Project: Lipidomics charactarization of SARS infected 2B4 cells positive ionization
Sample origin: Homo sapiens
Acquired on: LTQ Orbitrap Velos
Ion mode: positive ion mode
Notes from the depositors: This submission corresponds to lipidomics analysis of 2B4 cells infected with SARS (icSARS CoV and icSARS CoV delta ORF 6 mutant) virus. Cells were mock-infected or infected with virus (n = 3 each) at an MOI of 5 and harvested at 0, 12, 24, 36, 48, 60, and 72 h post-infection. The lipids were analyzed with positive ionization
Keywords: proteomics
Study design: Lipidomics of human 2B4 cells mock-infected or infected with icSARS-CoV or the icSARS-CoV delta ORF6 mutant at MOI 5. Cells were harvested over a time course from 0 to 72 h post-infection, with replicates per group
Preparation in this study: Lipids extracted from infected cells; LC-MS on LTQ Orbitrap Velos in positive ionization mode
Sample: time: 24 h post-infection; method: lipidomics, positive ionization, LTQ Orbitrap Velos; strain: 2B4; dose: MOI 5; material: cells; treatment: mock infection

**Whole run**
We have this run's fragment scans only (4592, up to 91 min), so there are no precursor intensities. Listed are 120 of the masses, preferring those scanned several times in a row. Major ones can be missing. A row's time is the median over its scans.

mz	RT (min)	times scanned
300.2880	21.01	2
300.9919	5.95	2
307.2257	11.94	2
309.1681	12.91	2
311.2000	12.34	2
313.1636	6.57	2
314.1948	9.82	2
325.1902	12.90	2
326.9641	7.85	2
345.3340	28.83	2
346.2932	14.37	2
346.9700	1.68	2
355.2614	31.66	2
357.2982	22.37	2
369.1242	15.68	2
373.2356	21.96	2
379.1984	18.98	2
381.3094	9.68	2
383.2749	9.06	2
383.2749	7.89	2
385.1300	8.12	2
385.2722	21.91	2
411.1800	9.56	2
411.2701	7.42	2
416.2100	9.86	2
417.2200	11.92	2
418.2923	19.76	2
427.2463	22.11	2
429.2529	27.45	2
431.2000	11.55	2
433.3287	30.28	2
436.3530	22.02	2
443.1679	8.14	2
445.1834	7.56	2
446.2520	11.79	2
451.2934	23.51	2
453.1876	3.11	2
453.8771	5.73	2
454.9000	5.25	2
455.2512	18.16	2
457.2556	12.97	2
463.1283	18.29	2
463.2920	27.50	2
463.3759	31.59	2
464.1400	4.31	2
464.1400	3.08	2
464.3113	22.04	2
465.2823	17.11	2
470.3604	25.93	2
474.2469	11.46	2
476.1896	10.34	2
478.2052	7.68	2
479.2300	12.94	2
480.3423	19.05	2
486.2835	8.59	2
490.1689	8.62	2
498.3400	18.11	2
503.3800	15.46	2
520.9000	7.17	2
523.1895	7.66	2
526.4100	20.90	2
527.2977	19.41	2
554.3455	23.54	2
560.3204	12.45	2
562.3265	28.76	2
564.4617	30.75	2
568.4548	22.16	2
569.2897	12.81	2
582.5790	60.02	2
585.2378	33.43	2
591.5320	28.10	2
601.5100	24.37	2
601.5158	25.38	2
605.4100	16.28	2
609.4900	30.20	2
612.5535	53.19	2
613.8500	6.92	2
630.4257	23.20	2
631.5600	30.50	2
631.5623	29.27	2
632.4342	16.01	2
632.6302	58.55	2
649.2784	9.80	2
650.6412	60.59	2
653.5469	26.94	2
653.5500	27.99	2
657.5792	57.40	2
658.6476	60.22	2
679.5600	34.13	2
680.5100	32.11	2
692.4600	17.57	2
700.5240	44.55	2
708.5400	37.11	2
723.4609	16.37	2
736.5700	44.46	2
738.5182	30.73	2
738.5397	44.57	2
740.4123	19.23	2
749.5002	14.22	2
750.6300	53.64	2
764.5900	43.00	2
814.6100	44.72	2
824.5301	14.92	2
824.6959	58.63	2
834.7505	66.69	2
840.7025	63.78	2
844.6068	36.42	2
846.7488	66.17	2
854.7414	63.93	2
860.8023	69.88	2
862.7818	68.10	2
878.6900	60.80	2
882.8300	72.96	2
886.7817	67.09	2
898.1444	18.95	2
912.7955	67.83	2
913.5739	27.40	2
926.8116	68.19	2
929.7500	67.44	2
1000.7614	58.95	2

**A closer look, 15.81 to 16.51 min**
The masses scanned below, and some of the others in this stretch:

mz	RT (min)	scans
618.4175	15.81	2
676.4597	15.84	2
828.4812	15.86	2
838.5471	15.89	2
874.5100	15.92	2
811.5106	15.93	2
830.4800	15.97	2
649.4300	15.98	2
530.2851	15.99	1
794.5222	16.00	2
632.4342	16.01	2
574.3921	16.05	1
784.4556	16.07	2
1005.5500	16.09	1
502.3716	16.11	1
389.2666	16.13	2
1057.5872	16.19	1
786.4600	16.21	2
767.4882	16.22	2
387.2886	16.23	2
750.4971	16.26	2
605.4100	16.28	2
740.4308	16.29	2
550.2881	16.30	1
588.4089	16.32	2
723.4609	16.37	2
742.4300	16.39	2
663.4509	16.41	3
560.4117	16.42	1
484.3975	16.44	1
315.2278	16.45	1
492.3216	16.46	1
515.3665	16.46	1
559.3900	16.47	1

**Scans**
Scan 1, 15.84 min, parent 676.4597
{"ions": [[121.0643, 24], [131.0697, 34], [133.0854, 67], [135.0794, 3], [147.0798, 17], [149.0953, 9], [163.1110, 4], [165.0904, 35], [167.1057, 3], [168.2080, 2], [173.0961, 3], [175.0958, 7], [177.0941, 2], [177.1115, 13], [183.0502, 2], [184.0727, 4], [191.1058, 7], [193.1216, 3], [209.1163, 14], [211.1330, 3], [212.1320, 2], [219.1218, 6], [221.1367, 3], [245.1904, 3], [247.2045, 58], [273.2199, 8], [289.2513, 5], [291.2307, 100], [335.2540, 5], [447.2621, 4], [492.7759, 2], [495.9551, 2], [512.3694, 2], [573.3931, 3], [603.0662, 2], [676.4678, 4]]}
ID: [M+NH4]+ of C35H62O11; a weak lead is CCCCCCCCCc1ccc(OCCOCCOCCOCCOCCOCCOCCOCCOCCOCC=O)cc1 or something close to it. Likely class: Phenol ethers.
Peak formulas, by exact mass: m/z 676.4678 C35H66NO11+ (precursor); m/z 291.2307 C19H31O2+; m/z 289.2513 C20H33O+; m/z 273.2199 C19H29O+; m/z 247.2045 C17H27O+; m/z 219.1218 C10H19O5+; m/z 209.1163 C12H17O3+; m/z 191.1058 C12H15O2+; m/z 177.1115 C8H17O4+; m/z 175.0958 C8H15O4+; m/z 165.0904 C10H13O2+; m/z 163.1110 C11H15O+; m/z 149.0953 C10H13O+; m/z 147.0798 C10H11O+; m/z 133.0854 C6H13O3+; m/z 131.0697 C6H11O3+; m/z 121.0643 C8H9O+

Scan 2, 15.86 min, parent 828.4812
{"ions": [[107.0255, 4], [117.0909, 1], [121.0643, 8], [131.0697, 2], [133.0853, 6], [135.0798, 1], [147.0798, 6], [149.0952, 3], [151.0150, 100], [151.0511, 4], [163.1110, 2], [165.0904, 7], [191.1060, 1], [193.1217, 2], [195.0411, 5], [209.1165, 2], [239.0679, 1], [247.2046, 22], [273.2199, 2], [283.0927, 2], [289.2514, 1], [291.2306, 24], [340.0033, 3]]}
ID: By mass alone: 133.0853 C6H13O3+, 121.0643 C8H9O+. No formula scored well. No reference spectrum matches.

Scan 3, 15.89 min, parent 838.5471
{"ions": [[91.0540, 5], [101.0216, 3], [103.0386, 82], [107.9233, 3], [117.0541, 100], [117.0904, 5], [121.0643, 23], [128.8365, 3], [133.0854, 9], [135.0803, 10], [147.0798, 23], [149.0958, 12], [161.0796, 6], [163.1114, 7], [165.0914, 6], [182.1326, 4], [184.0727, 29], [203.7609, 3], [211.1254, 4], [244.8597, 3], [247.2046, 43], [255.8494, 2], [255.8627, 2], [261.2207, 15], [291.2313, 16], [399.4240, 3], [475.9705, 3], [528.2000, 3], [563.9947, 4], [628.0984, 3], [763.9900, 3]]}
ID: [M+NH4]+ of C42H76O15; a weak lead is CCCCCCCCCc1ccc(OCCOCCOCCOCCOCCOCCOCCOCCOCCOCCOCCOCCOCC(=O)OC)cc1 or something close to it.
Peak formulas, by exact mass: m/z 291.2313 C19H31O2+; m/z 261.2207 C18H29O+; m/z 247.2046 C17H27O+; m/z 163.1114 C11H15O+; m/z 161.0796 C7H13O4+; m/z 149.0958 C10H13O+; m/z 147.0798 C10H11O+; m/z 135.0803 C9H11O+; m/z 133.0854 C6H13O3+; m/z 121.0643 C8H9O+; m/z 117.0904 C6H13O2+; m/z 117.0541 C5H9O3+; m/z 103.0386 C4H7O3+; m/z 91.0540 C7H7+
Ranked candidates for C42H76O15 [M+NH4]+: CCCCCCCCCc1ccc(OCCOCCOCCOCCOCCOCCOCCOCCOCCOCCOCCOCCOCC(=O)OC)cc1 38%; CCCCCCCCCc1ccc(OCCOCCOCCOCCOCCOCCOCCOCCOCCOCCOCCOCCOCCC(=O)O)cc1 18%; other 44%

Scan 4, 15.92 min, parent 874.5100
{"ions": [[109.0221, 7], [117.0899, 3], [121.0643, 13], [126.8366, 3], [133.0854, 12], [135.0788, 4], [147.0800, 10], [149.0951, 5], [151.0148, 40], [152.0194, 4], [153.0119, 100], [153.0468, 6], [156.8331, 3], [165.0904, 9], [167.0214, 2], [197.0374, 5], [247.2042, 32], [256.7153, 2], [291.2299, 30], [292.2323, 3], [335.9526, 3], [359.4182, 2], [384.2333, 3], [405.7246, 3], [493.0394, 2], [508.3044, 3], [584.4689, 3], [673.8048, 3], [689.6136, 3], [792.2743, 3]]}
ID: By mass alone: 133.0854 C6H13O3+, 121.0643 C8H9O+. No formula scored well. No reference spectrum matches.

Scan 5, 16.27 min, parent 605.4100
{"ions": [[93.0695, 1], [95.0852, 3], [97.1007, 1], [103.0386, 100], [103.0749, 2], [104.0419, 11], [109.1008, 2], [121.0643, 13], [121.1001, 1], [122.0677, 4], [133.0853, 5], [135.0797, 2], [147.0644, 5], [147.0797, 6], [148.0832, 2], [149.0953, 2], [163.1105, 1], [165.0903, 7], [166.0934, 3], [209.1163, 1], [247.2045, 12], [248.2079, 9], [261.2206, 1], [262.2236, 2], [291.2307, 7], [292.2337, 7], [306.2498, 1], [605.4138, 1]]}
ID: By mass alone: 133.0853 C6H13O3+, 121.0643 C8H9O+, 103.0386 C4H7O3+. No formula scored well. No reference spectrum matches.

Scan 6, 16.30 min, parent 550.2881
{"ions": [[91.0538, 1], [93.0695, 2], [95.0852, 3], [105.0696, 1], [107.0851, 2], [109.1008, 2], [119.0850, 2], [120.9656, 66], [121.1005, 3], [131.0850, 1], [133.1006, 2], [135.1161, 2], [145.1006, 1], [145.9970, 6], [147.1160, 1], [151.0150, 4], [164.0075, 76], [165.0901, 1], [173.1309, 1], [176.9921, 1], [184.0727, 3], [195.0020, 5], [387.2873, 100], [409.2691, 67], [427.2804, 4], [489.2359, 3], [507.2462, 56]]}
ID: Probably LPE 22:5, C27H46NO7P, as [M+Na]+.
Peak formulas, by exact mass: m/z 507.2462 C25H41NaO7P+; m/z 409.2691 C25H38NaO3+; m/z 195.0020 C3H9NaO6P+; m/z 164.0075 C2H8NNaO4P+; m/z 145.9970 C2H6NNaO3P+

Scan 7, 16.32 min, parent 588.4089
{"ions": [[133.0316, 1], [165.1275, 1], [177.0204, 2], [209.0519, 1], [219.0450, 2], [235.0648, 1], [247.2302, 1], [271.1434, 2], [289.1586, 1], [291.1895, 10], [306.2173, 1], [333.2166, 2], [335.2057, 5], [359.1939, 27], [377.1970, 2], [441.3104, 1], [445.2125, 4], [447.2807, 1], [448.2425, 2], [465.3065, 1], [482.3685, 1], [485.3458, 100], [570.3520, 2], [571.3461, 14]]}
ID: Ion formula probably C31H58NO9+. This scan alone may not settle the call.
Peak formulas, by exact mass: m/z 485.3458 C27H49O7+; m/z 359.1939 C17H29NO7+•; m/z 335.2057 C16H31O7+

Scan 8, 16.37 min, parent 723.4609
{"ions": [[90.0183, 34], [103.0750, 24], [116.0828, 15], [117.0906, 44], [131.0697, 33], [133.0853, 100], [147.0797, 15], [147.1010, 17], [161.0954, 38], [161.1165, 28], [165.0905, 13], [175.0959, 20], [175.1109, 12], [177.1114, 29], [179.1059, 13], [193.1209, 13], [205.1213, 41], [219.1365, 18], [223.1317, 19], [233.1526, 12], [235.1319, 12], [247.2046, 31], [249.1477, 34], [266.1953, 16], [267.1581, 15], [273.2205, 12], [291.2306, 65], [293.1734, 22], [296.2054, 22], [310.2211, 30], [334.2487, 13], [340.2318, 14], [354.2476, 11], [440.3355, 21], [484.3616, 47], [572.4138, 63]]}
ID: By mass alone: 161.1165 C8H17O3+, 147.1010 C7H15O3+, 133.0853 C6H13O3+, 131.0697 C6H11O3+, 117.0906 C6H13O2+, 103.0750 C5H11O2+. Formula candidates: C35H67N2O13+, score 0.24. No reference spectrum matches.

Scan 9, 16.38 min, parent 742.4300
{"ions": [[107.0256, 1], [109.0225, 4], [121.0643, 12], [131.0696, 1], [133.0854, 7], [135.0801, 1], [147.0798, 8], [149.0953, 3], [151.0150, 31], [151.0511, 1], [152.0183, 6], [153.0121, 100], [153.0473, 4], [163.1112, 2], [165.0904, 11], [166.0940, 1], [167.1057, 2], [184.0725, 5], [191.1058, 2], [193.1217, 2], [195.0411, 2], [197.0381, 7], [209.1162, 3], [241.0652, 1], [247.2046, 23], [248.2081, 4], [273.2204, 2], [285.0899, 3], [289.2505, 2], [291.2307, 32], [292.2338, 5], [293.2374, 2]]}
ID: By mass alone: 133.0854 C6H13O3+, 121.0643 C8H9O+. No formula scored well. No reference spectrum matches.

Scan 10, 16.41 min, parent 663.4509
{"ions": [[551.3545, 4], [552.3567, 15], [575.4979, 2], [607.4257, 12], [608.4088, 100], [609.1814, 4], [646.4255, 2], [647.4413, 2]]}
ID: Composition C42H64O4P+; not identified further. This scan alone may not settle the call.

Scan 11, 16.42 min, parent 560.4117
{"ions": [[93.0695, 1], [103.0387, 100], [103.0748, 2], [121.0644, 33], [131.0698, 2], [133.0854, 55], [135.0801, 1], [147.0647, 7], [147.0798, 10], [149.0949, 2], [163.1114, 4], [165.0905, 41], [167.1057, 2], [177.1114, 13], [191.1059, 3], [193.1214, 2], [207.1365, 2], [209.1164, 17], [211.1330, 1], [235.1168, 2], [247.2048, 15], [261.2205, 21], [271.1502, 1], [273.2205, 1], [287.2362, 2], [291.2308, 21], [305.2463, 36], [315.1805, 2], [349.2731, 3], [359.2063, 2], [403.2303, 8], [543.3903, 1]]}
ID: Ion formula probably C30H58NO8+.
Peak formulas, by exact mass: m/z 403.2303 C20H35O8+; m/z 305.2463 C20H33O2+; m/z 291.2308 C19H31O2+; m/z 261.2205 C18H29O+; m/z 247.2048 C17H27O+; m/z 209.1164 C12H17O3+; m/z 165.0905 C10H13O2+; m/z 147.0798 C10H11O+; m/z 147.0647 C6H11O4+; m/z 121.0644 C8H9O+; m/z 103.0387 C4H7O3+
Ranked candidates for C30H54O8 [M+NH4]+: CCCCCCCCCCc1ccc(OCCOCCOCCOCCOCCOCCOCCO)cc1 (in silico) 7%; CCCCCCCC(C)(C)c1ccc(OCCOCCOCCOCCOCCOCCOCCO)cc1 (in silico) 3%; other 90%

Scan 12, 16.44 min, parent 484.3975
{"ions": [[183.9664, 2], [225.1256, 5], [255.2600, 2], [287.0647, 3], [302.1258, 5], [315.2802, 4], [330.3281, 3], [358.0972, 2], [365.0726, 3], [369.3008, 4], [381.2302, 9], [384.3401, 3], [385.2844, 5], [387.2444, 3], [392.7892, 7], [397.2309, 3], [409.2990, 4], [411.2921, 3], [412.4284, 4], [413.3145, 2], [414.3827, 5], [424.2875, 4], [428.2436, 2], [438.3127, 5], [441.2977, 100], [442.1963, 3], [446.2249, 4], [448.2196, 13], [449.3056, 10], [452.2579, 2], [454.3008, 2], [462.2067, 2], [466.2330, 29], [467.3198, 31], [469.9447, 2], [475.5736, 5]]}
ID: Ion formula probably C28H54NO5+. This scan alone may not settle the call. Much of the strong signal is not assigned to this ion.

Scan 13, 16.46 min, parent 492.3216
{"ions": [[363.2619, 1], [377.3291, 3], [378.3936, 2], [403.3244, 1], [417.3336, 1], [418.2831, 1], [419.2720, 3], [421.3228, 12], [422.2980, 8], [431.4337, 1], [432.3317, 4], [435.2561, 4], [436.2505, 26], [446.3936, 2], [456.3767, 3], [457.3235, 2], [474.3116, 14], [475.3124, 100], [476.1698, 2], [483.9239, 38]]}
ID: Ion formula probably C28H47NO4P+. This ion alone may not settle the call. Much of the strong signal is not assigned to this ion.

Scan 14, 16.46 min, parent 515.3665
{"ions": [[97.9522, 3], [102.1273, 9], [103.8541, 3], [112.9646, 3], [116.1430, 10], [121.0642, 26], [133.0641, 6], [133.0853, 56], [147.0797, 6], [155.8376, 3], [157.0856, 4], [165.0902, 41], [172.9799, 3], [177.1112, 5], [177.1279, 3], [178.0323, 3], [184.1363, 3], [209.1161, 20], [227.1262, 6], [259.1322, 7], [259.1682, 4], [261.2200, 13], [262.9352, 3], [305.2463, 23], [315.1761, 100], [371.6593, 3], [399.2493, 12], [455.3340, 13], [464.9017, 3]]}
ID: By mass alone: 133.0853 C6H13O3+, 121.0642 C8H9O+, 116.1430 C7H18N+, 102.1273 C6H16N+. No formula scored well. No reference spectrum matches.

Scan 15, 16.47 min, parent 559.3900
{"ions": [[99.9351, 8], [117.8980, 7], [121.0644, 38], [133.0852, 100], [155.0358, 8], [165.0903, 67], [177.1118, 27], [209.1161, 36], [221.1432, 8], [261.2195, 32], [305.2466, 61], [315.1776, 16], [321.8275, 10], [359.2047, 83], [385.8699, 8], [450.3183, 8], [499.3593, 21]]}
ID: By mass alone: 133.0852 C6H13O3+, 121.0644 C8H9O+. Formula candidates: C29H55N2O8+, score 0.09. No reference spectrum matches.

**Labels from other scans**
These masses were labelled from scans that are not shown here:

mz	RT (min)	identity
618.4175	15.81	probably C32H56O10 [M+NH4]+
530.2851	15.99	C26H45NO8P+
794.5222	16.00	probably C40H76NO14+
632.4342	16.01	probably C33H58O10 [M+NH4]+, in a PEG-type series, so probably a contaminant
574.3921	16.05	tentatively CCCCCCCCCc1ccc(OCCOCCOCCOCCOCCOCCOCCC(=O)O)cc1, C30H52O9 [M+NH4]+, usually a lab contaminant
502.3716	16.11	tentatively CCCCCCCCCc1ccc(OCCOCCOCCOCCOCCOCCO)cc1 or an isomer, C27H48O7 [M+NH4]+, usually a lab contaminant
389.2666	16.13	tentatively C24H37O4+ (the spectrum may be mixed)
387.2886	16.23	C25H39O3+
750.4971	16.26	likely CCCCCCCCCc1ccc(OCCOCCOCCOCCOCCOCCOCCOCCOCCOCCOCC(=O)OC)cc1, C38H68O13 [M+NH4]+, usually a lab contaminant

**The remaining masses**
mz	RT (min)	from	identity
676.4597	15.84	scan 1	tentatively CCCCCCCCCc1ccc(OCCOCCOCCOCCOCCOCCOCCOCCOCCOCC=O)cc1 or an isomer, C35H62O11 [M+NH4]+, usually a lab contaminant
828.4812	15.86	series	likely an ethoxylated polymer, one of a series with steps of C2H4O
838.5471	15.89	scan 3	tentatively CCCCCCCCCc1ccc(OCCOCCOCCOCCOCCOCCOCCOCCOCCOCCOCCOCCOCC(=O)OC)cc1 or an isomer, C42H76O15 [M+NH4]+, usually a lab contaminant
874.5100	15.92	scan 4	unassigned
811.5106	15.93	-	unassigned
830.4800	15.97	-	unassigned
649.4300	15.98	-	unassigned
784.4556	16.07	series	likely an ethoxylated polymer, one of a series with steps of C2H4O
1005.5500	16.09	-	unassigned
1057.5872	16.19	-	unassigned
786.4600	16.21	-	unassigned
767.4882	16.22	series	likely an ethoxylated polymer, one of a series with steps of C2H4O
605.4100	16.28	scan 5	unassigned
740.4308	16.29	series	likely an ethoxylated polymer, one of a series with steps of C2H4O
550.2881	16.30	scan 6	likely LPE 22:5, C27H46NO7P [M+Na]+
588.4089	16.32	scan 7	tentatively C31H58NO9+, in a PEG-type series, so probably a contaminant
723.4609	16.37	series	likely an ethoxylated polymer, one of a series with steps of C2H4O
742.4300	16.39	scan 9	unassigned
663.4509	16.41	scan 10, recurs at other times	probably C42H64O4P+ (perhaps background, or a peak's tail)
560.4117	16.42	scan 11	tentatively C30H58NO8+
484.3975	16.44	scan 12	tentatively C28H54NO5+ (the spectrum may be mixed)
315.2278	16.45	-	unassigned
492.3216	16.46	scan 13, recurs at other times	tentatively C28H47NO4P+ (the spectrum may be mixed) (perhaps background, or a peak's tail)
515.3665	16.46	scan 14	unassigned
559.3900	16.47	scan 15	unassigned